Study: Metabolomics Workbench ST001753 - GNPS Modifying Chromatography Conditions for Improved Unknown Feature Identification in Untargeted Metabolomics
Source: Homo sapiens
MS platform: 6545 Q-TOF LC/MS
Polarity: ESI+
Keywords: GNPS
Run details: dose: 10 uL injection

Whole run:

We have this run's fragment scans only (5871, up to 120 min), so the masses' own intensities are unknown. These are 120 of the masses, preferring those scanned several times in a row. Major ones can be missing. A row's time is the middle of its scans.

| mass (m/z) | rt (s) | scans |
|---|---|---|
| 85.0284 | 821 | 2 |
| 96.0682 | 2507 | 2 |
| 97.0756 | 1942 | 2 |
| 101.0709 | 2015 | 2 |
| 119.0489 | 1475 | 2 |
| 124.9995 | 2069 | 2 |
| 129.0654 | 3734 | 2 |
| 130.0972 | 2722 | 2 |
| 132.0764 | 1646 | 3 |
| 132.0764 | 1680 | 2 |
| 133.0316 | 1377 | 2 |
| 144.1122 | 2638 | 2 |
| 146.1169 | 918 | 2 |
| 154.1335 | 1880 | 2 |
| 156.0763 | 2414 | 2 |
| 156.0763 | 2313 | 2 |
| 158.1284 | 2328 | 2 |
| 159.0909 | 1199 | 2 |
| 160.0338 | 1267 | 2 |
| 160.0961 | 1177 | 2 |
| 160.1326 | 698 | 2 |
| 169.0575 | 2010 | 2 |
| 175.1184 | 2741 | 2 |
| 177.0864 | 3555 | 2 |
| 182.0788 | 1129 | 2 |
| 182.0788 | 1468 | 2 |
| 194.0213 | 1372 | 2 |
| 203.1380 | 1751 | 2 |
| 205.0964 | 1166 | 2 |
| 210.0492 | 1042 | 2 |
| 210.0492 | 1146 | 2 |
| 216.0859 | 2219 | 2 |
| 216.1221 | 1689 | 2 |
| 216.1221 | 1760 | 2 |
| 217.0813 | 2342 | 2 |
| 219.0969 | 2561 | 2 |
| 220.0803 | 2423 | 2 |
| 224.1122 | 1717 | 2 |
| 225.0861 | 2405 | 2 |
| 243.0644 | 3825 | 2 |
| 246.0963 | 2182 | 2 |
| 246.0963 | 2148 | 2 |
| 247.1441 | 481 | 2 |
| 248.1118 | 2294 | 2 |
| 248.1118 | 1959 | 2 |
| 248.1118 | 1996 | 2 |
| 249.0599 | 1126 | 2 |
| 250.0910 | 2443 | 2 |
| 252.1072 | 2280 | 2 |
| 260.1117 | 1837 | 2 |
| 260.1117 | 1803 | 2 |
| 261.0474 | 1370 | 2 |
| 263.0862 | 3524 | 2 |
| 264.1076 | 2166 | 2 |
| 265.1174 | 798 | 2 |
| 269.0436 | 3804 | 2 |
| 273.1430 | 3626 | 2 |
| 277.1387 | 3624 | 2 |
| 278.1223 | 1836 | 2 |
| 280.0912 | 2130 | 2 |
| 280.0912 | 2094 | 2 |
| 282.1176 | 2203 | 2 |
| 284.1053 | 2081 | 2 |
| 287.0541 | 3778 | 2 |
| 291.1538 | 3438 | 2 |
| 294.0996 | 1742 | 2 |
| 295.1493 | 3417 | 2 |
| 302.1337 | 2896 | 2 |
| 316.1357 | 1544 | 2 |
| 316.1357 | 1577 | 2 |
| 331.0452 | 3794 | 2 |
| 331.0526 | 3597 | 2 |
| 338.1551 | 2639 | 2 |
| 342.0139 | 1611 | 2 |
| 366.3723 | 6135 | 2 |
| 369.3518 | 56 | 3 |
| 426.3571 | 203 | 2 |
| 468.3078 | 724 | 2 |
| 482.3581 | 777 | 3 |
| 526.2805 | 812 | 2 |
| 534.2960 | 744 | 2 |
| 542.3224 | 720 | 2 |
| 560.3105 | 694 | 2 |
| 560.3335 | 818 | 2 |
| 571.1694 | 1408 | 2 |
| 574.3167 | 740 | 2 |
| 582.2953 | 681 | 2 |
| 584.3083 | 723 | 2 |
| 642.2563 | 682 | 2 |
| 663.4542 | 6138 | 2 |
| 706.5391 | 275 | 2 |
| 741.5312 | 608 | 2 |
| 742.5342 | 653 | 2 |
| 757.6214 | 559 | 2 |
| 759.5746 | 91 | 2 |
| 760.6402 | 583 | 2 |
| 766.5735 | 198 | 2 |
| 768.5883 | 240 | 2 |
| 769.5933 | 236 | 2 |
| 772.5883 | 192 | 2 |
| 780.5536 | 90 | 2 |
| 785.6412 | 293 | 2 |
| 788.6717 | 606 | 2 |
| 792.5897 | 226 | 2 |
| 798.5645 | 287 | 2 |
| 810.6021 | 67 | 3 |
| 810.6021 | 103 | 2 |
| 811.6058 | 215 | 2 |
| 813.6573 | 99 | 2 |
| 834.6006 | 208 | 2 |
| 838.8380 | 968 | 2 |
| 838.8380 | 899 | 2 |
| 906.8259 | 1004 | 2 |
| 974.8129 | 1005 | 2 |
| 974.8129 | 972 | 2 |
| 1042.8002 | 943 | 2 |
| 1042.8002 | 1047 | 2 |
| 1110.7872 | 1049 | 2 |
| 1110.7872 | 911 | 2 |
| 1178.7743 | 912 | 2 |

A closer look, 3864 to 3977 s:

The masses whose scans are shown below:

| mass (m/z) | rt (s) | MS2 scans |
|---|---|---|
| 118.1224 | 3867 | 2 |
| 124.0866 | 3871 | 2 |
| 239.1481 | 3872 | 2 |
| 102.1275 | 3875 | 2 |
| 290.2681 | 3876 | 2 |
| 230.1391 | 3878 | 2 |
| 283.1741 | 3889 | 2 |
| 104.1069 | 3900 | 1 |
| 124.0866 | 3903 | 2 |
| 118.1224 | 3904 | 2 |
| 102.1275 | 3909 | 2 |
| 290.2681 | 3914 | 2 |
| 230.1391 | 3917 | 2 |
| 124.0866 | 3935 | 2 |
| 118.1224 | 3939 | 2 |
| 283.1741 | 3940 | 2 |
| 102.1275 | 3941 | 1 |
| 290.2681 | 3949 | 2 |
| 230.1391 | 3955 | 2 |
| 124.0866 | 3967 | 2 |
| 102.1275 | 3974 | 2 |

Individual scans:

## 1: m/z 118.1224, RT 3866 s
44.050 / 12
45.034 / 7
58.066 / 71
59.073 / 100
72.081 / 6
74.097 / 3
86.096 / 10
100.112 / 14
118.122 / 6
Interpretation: Likely N,N-Diethylethanolamine, CCN(CC)CCO (C6H15NO, [M+H]+).
Peaks: 118.122 precursor; 100.112 C6H14N+ (H2O lost); 86.096 C5H12N+ (CH4O lost); 72.081 C4H10N+ (C2H6O lost); 58.066 C3H8N+ (C3H8O lost); 45.034 C2H5O+ (C4H11N lost); 44.050 C2H6N+ (C4H10O lost)
Possible structures for C6H15NO [M+H]+ (probability): N,N-Diethylethanolamine, CCN(CC)CCO 80%; something else 20%

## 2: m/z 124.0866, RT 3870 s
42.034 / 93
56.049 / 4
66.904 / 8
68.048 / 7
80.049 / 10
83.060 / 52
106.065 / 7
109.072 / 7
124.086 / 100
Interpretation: Ion formula C6H10N3+; adduct and structure open.
Peaks: 124.086 precursor; 83.060 C4H7N2+ (C2H3N lost); 80.049 C5H6N+ (CH4N2 lost); 68.048 C4H6N+ (C2H4N2 lost); 42.034 C2H4N+ (C4H6N2 lost)

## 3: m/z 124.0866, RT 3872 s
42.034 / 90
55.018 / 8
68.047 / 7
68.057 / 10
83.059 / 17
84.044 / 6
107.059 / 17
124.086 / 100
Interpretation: C6H10N3+; most likely C6H9N3 as [M+H]+. No structure assigned. This scan alone may not settle the call.
Peaks: 124.086 precursor; 42.034 C2H4N+ (C4H6N2 lost)
Possible structures for C6H9N3 [M+H]+ (probability): 2,4,6-trimethyl-1,3,5-triazine, Cc1nc(C)nc(C)n1 14%; Cyanomethine, Cc1cc(N)nc(C)n1 8%; 2,5-dimethylpyrimidin-4-amine, Cc1ncc(C)c(N)n1 3%; something else 75%

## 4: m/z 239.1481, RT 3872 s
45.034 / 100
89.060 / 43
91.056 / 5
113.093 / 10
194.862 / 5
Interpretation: Tentatively pentaethylene glycol, OCCOCCOCCOCCOCCO (C10H22O6, [M+H]+). Likely class: Organooxygen compounds. This scan alone may not settle the call.
Peaks: 89.060 C4H9O2+ (C6H14O4 lost); 45.034 C2H5O+ (C8H18O5 lost)
Possible structures for C10H22O6 [M+H]+ (probability): pentaethylene glycol, OCCOCCOCCOCCOCCO 61%; something else 39%

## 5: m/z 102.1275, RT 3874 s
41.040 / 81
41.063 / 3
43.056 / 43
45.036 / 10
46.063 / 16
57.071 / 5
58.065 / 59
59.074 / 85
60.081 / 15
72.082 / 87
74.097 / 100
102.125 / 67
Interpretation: Level 3: C6H15N | [M+H]+ | hexylamine or isomer | CCCCCCN. (Organic nitrogen compounds > Organonitrogen compounds).
Peaks: 74.097 C4H12N+ (C2H4 lost); 72.082 C4H10N+ (C2H6 lost); 58.065 C3H8N+ (C3H8 lost); 41.040 C3H5+

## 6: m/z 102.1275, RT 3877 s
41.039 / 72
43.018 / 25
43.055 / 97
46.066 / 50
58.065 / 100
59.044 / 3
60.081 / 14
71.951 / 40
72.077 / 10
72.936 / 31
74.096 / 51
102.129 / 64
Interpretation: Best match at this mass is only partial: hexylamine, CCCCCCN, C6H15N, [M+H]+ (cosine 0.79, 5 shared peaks). Tentative formulas, best first: C6H16N+ 0.75. If right, neutral C6H15N, [M+H]+. If C6H16N+: assigned product ions: 74.096 C4H12N+, 60.081 C3H10N+, 58.065 C3H8N+, 46.066 C2H8N+, 43.055 C3H7+, 41.039 C3H5+. Neutral losses: C2H4 to 74.096, C3H6 to 60.081, C4H8 to 46.066, C3H9N to 43.055.

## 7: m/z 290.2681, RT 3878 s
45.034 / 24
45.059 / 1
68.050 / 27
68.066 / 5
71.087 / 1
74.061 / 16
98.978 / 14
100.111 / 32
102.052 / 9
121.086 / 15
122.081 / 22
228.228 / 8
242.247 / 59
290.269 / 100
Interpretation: Best ion formula, uncertain: C16H36NO3+.
Peaks: 290.269 precursor; 242.247 C15H32NO+ (CH4O2 lost); 122.081 C4H12NO3+ (C12H24 lost); 121.086 C5H13O3+ (C11H23N lost); 74.061 C3H8NO+; 68.050 C4H6N+; 45.034 C2H5O+
Possible structures (probability): dodecyl-hydroxy-bis(2-hydroxyethyl)azanium, CCCCCCCCCCCC[N+](O)(CCO)CCO as [M]+ 5%; 16-hydroxypalmitic acid, O=C(O)CCCCCCCCCCCCCCCO as [M+NH4]+ 4%; N,N-bis(2-hydroxyethyl)dodecan-1-amine oxide, CCCCCCCCCCCC[N+]([O-])(CCO)CCO as [M+H]+ 3%; something else 88%

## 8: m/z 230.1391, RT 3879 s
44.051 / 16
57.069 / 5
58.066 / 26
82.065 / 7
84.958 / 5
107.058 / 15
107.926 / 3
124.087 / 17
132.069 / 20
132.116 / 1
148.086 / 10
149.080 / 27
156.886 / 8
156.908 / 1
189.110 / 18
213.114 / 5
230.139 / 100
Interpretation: Ion formula C12H16N5+; adduct and structure open. This scan alone may not settle the call.

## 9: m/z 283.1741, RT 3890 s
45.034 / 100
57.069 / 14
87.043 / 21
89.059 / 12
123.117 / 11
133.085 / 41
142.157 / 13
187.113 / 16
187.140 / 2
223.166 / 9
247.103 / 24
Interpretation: Likely Hexaethylene glycol, OCCOCCOCCOCCOCCOCCO (C12H26O7, [M+H]+). Likely class: Organooxygen compounds. This scan alone may not settle the call.
Peaks: 133.085 C6H13O3+ (*CCOCCOCCO); 123.117 C9H15+; 89.059 C4H9O2+ (*CCOCCO); 87.043 C4H7O2+; 57.069 C4H9+; 45.034 C2H5O+
Possible structures for C12H26O7 [M+H]+ (probability): Hexaethylene glycol, OCCOCCOCCOCCOCCOCCO 89%; something else 11%

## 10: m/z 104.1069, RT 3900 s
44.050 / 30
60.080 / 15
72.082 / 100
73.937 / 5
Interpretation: Ion formula C5H14NO+; adduct and structure open.
Peaks: 72.082 C4H10N+ (CH4O lost); 60.080 C3H10N+ (C2H4O lost); 44.050 C2H6N+ (C3H8O lost)

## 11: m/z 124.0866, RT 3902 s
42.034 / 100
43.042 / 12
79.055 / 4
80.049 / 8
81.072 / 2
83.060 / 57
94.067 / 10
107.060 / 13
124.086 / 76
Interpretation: Ion formula C6H10N3+; adduct and structure open.
Peaks: 124.086 precursor; 107.060 C6H7N2+ (NH3 lost); 83.060 C4H7N2+ (C2H3N lost); 80.049 C5H6N+ (CH4N2 lost); 42.034 C2H4N+ (C4H6N2 lost)

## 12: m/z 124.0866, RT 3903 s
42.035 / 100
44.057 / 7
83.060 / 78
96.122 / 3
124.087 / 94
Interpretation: Ion formula C6H10N3+; adduct and structure open.
Peaks: 124.087 precursor; 83.060 C4H7N2+ (C2H3N lost); 42.035 C2H4N+ (C4H6N2 lost)

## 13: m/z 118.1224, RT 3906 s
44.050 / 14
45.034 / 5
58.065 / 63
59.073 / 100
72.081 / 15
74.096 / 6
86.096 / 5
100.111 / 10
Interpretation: Likely N,N-Diethylethanolamine, CCN(CC)CCO (C6H15NO, [M+H]+). Likely class: Organonitrogen compounds.
Peaks: 100.111 C6H14N+ (H2O lost); 86.096 C5H12N+ (CH4O lost); 74.096 C4H12N+ (C2H4O lost); 72.081 C4H10N+ (C2H6O lost); 58.065 C3H8N+ (C3H8O lost); 45.034 C2H5O+ (C4H11N lost); 44.050 C2H6N+ (C4H10O lost)
Possible structures for C6H15NO [M+H]+ (probability): N,N-Diethylethanolamine, CCN(CC)CCO 85%; something else 15%

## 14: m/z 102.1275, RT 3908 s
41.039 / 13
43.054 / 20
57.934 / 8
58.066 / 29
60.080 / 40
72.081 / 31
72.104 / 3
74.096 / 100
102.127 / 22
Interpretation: C6H16N+; most likely C6H15N as [M+H]+. No structure assigned. Likely class: Organonitrogen compounds.
Peaks: 102.127 precursor; 74.096 C4H12N+ (C2H4 lost); 72.081 C4H10N+ (C2H6 lost); 60.080 C3H10N+ (C3H6 lost); 58.066 C3H8N+ (C3H8 lost); 43.054 C3H7+ (C3H9N lost); 41.039 C3H5+
Possible structures for C6H15N [M+H]+ (probability): Dipropylamine, CCCNCCC 21%; Triethylamine, CCN(CC)CC 7%; something else 72%

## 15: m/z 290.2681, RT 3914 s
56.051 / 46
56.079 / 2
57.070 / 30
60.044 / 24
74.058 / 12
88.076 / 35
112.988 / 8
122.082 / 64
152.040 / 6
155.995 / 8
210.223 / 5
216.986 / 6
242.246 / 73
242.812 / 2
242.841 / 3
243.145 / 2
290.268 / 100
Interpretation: C16H36NO3+; most likely C16H35NO3 as [M+H]+. No structure assigned. Likely class: Organonitrogen compounds.
Peaks: 290.268 precursor; 210.223 C14H28N+; 122.082 C4H12NO3+ (C12H24 lost); 88.076 C4H10NO+; 60.044 C2H6NO+; 57.070 C4H9+; 56.051 C3H6N+
Possible structures for C16H35NO3 [M+H]+ (probability): N,N-bis(2-hydroxyethyl)dodecan-1-amine oxide, CCCCCCCCCCCC[N+]([O-])(CCO)CCO 38%; something else 62%

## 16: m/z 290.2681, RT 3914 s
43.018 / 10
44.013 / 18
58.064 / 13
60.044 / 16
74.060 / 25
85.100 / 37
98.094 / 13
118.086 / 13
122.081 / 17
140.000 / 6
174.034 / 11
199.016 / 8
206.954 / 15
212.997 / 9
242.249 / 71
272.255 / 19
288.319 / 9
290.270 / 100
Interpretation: Ion formula C16H36NO3+; adduct and structure open.
Peaks: 290.270 precursor; 242.249 C15H32NO+ (CH4O2 lost); 122.081 C4H12NO3+ (C12H24 lost); 118.086 C5H12NO2+ (C11H24O lost); 85.100 C6H13+; 74.060 C3H8NO+; 60.044 C2H6NO+; 44.013 CH2NO+; 43.018 C2H3O+

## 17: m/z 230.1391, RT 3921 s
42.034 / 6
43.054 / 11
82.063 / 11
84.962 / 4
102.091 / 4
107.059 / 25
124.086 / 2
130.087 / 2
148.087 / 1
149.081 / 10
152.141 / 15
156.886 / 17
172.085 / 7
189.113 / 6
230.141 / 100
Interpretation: Ion formula C12H16N5+; adduct and structure open. This scan alone may not settle the call.

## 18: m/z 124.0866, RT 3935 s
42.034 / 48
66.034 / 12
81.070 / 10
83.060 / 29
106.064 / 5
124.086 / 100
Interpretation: Ion formula C6H10N3+; adduct and structure open.
Peaks: 124.086 precursor; 83.060 C4H7N2+ (C2H3N lost); 66.034 C4H4N+ (C2H6N2 lost); 42.034 C2H4N+ (C4H6N2 lost)

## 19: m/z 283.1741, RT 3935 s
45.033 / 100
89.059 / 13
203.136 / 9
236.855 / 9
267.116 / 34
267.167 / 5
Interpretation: Likely Hexaethylene glycol, OCCOCCOCCOCCOCCOCCO (C12H26O7, [M+H]+). This scan alone may not settle the call.
Peaks: 89.059 C4H9O2+ (*CCOCCO); 45.033 C2H5O+
Possible structures for C12H26O7 [M+H]+ (probability): Hexaethylene glycol, OCCOCCOCCOCCOCCOCCO 89%; something else 11%

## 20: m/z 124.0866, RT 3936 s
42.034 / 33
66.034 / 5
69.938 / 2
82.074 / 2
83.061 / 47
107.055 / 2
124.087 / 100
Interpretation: Ion formula C6H10N3+; adduct and structure open.
Peaks: 124.087 precursor; 83.061 C4H7N2+ (C2H3N lost); 66.034 C4H4N+ (C2H6N2 lost); 42.034 C2H4N+ (C4H6N2 lost)

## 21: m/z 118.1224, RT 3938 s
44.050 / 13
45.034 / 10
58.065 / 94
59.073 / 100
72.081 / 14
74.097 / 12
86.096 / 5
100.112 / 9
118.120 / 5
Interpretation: Likely N,N-Diethylethanolamine, CCN(CC)CCO (C6H15NO, [M+H]+). Likely class: Organonitrogen compounds.
Peaks: 100.112 C6H14N+ (H2O lost); 86.096 C5H12N+ (CH4O lost); 74.097 C4H12N+ (C2H4O lost); 72.081 C4H10N+ (C2H6O lost); 58.065 C3H8N+ (C3H8O lost); 45.034 C2H5O+ (C4H11N lost); 44.050 C2H6N+ (C4H10O lost)
Possible structures for C6H15NO [M+H]+ (probability): N,N-Diethylethanolamine, CCN(CC)CCO 80%; something else 20%

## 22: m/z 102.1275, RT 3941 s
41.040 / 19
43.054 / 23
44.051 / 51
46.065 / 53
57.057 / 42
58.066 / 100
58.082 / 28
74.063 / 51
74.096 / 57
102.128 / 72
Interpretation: C6H16N+; most likely C6H15N as [M+H]+. No structure assigned.
Peaks: 102.128 precursor; 74.096 C4H12N+ (C2H4 lost); 58.066 C3H8N+ (C3H8 lost); 46.065 C2H8N+ (C4H8 lost); 43.054 C3H7+ (C3H9N lost)
Possible structures for C6H15N [M+H]+ (probability): Triethylamine, CCN(CC)CC 44%; something else 56%

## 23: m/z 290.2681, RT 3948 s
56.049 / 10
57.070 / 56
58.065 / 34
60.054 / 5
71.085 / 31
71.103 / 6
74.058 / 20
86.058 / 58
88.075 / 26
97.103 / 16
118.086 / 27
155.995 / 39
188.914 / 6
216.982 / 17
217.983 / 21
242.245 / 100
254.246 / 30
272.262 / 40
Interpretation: Neutral losses: 2 H2O to 254.246. Small ions: 118.086 C5H12NO2+, 88.075 C4H10NO+, 71.085 C5H11+, 58.065 C3H8N+, 57.070 C4H9+, 56.049 C3H6N+.

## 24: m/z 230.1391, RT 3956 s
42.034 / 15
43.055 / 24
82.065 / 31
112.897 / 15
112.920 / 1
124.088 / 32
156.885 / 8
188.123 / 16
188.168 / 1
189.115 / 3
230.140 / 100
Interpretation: Ion formula C12H16N5+; adduct and structure open. This scan alone may not settle the call.
Peaks: 230.140 precursor; 189.115 C10H13N4+ (C2H3N lost); 124.088 C6H10N3+ (C6H6N2 lost); 82.065 C5H8N+ (C7H8N4 lost); 42.034 C2H4N+ (C10H12N4 lost)

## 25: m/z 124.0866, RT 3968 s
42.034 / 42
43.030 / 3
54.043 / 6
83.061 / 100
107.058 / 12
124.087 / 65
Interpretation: Ion formula C6H10N3+; adduct and structure open.
Peaks: 124.087 precursor; 83.061 C4H7N2+ (C2H3N lost); 42.034 C2H4N+ (C4H6N2 lost)

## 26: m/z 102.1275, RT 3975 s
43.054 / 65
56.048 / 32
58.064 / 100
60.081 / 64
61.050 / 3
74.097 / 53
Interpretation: Ion formula C6H16N+; adduct and structure open.
Peaks: 74.097 C4H12N+ (C2H4 lost); 60.081 C3H10N+ (C3H6 lost); 58.064 C3H8N+ (C3H8 lost); 43.054 C3H7+ (C3H9N lost)

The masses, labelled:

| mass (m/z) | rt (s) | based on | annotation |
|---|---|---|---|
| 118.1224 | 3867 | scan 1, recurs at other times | likely N,N-Diethylethanolamine, C6H15NO [M+H]+, usually a lab contaminant (perhaps background, or a peak's tail) |
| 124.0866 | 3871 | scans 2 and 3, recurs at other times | probably C6H9N3 [M+H]+ (perhaps background, or a peak's tail) |
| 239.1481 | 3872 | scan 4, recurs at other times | tentatively pentaethylene glycol, C10H22O6 [M+H]+, usually a lab contaminant (perhaps background, or a peak's tail) |
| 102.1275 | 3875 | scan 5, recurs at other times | tentatively hexylamine or an isomer, C6H15N [M+H]+ (perhaps background, or a peak's tail) |
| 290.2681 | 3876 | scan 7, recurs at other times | tentatively C16H36NO3+ (perhaps background, or a peak's tail) |
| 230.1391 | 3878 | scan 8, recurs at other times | probably C12H16N5+ (perhaps background, or a peak's tail) |
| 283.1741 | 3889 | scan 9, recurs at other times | likely Hexaethylene glycol, C12H26O7 [M+H]+, usually a lab contaminant (perhaps background, or a peak's tail) |
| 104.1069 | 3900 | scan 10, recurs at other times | C5H14NO+ (perhaps background, or a peak's tail) |
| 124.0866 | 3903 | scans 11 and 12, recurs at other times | C6H10N3+ (perhaps background, or a peak's tail) |
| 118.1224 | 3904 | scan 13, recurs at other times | likely N,N-Diethylethanolamine, C6H15NO [M+H]+, usually a lab contaminant (perhaps background, or a peak's tail) |
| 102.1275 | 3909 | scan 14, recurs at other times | probably C6H15N [M+H]+ (perhaps background, or a peak's tail) |
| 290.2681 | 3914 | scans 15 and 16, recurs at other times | probably C16H35NO3 [M+H]+ (perhaps background, or a peak's tail) |
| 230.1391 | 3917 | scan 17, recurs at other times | probably C12H16N5+ (perhaps background, or a peak's tail) |
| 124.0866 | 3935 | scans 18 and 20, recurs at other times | C6H10N3+ (perhaps background, or a peak's tail) |
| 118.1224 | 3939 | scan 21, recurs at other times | likely N,N-Diethylethanolamine, C6H15NO [M+H]+, usually a lab contaminant (perhaps background, or a peak's tail) |
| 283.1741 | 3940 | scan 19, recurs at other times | likely Hexaethylene glycol, C12H26O7 [M+H]+, usually a lab contaminant (perhaps background, or a peak's tail) |
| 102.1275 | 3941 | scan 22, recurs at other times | probably C6H15N [M+H]+ (perhaps background, or a peak's tail) |
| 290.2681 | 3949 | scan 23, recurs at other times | no label (perhaps background, or a peak's tail) |
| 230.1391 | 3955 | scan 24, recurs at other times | probably C12H16N5+ (perhaps background, or a peak's tail) |
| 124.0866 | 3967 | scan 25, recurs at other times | C6H10N3+ (perhaps background, or a peak's tail) |
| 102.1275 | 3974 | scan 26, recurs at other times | C6H16N+ (perhaps background, or a peak's tail) |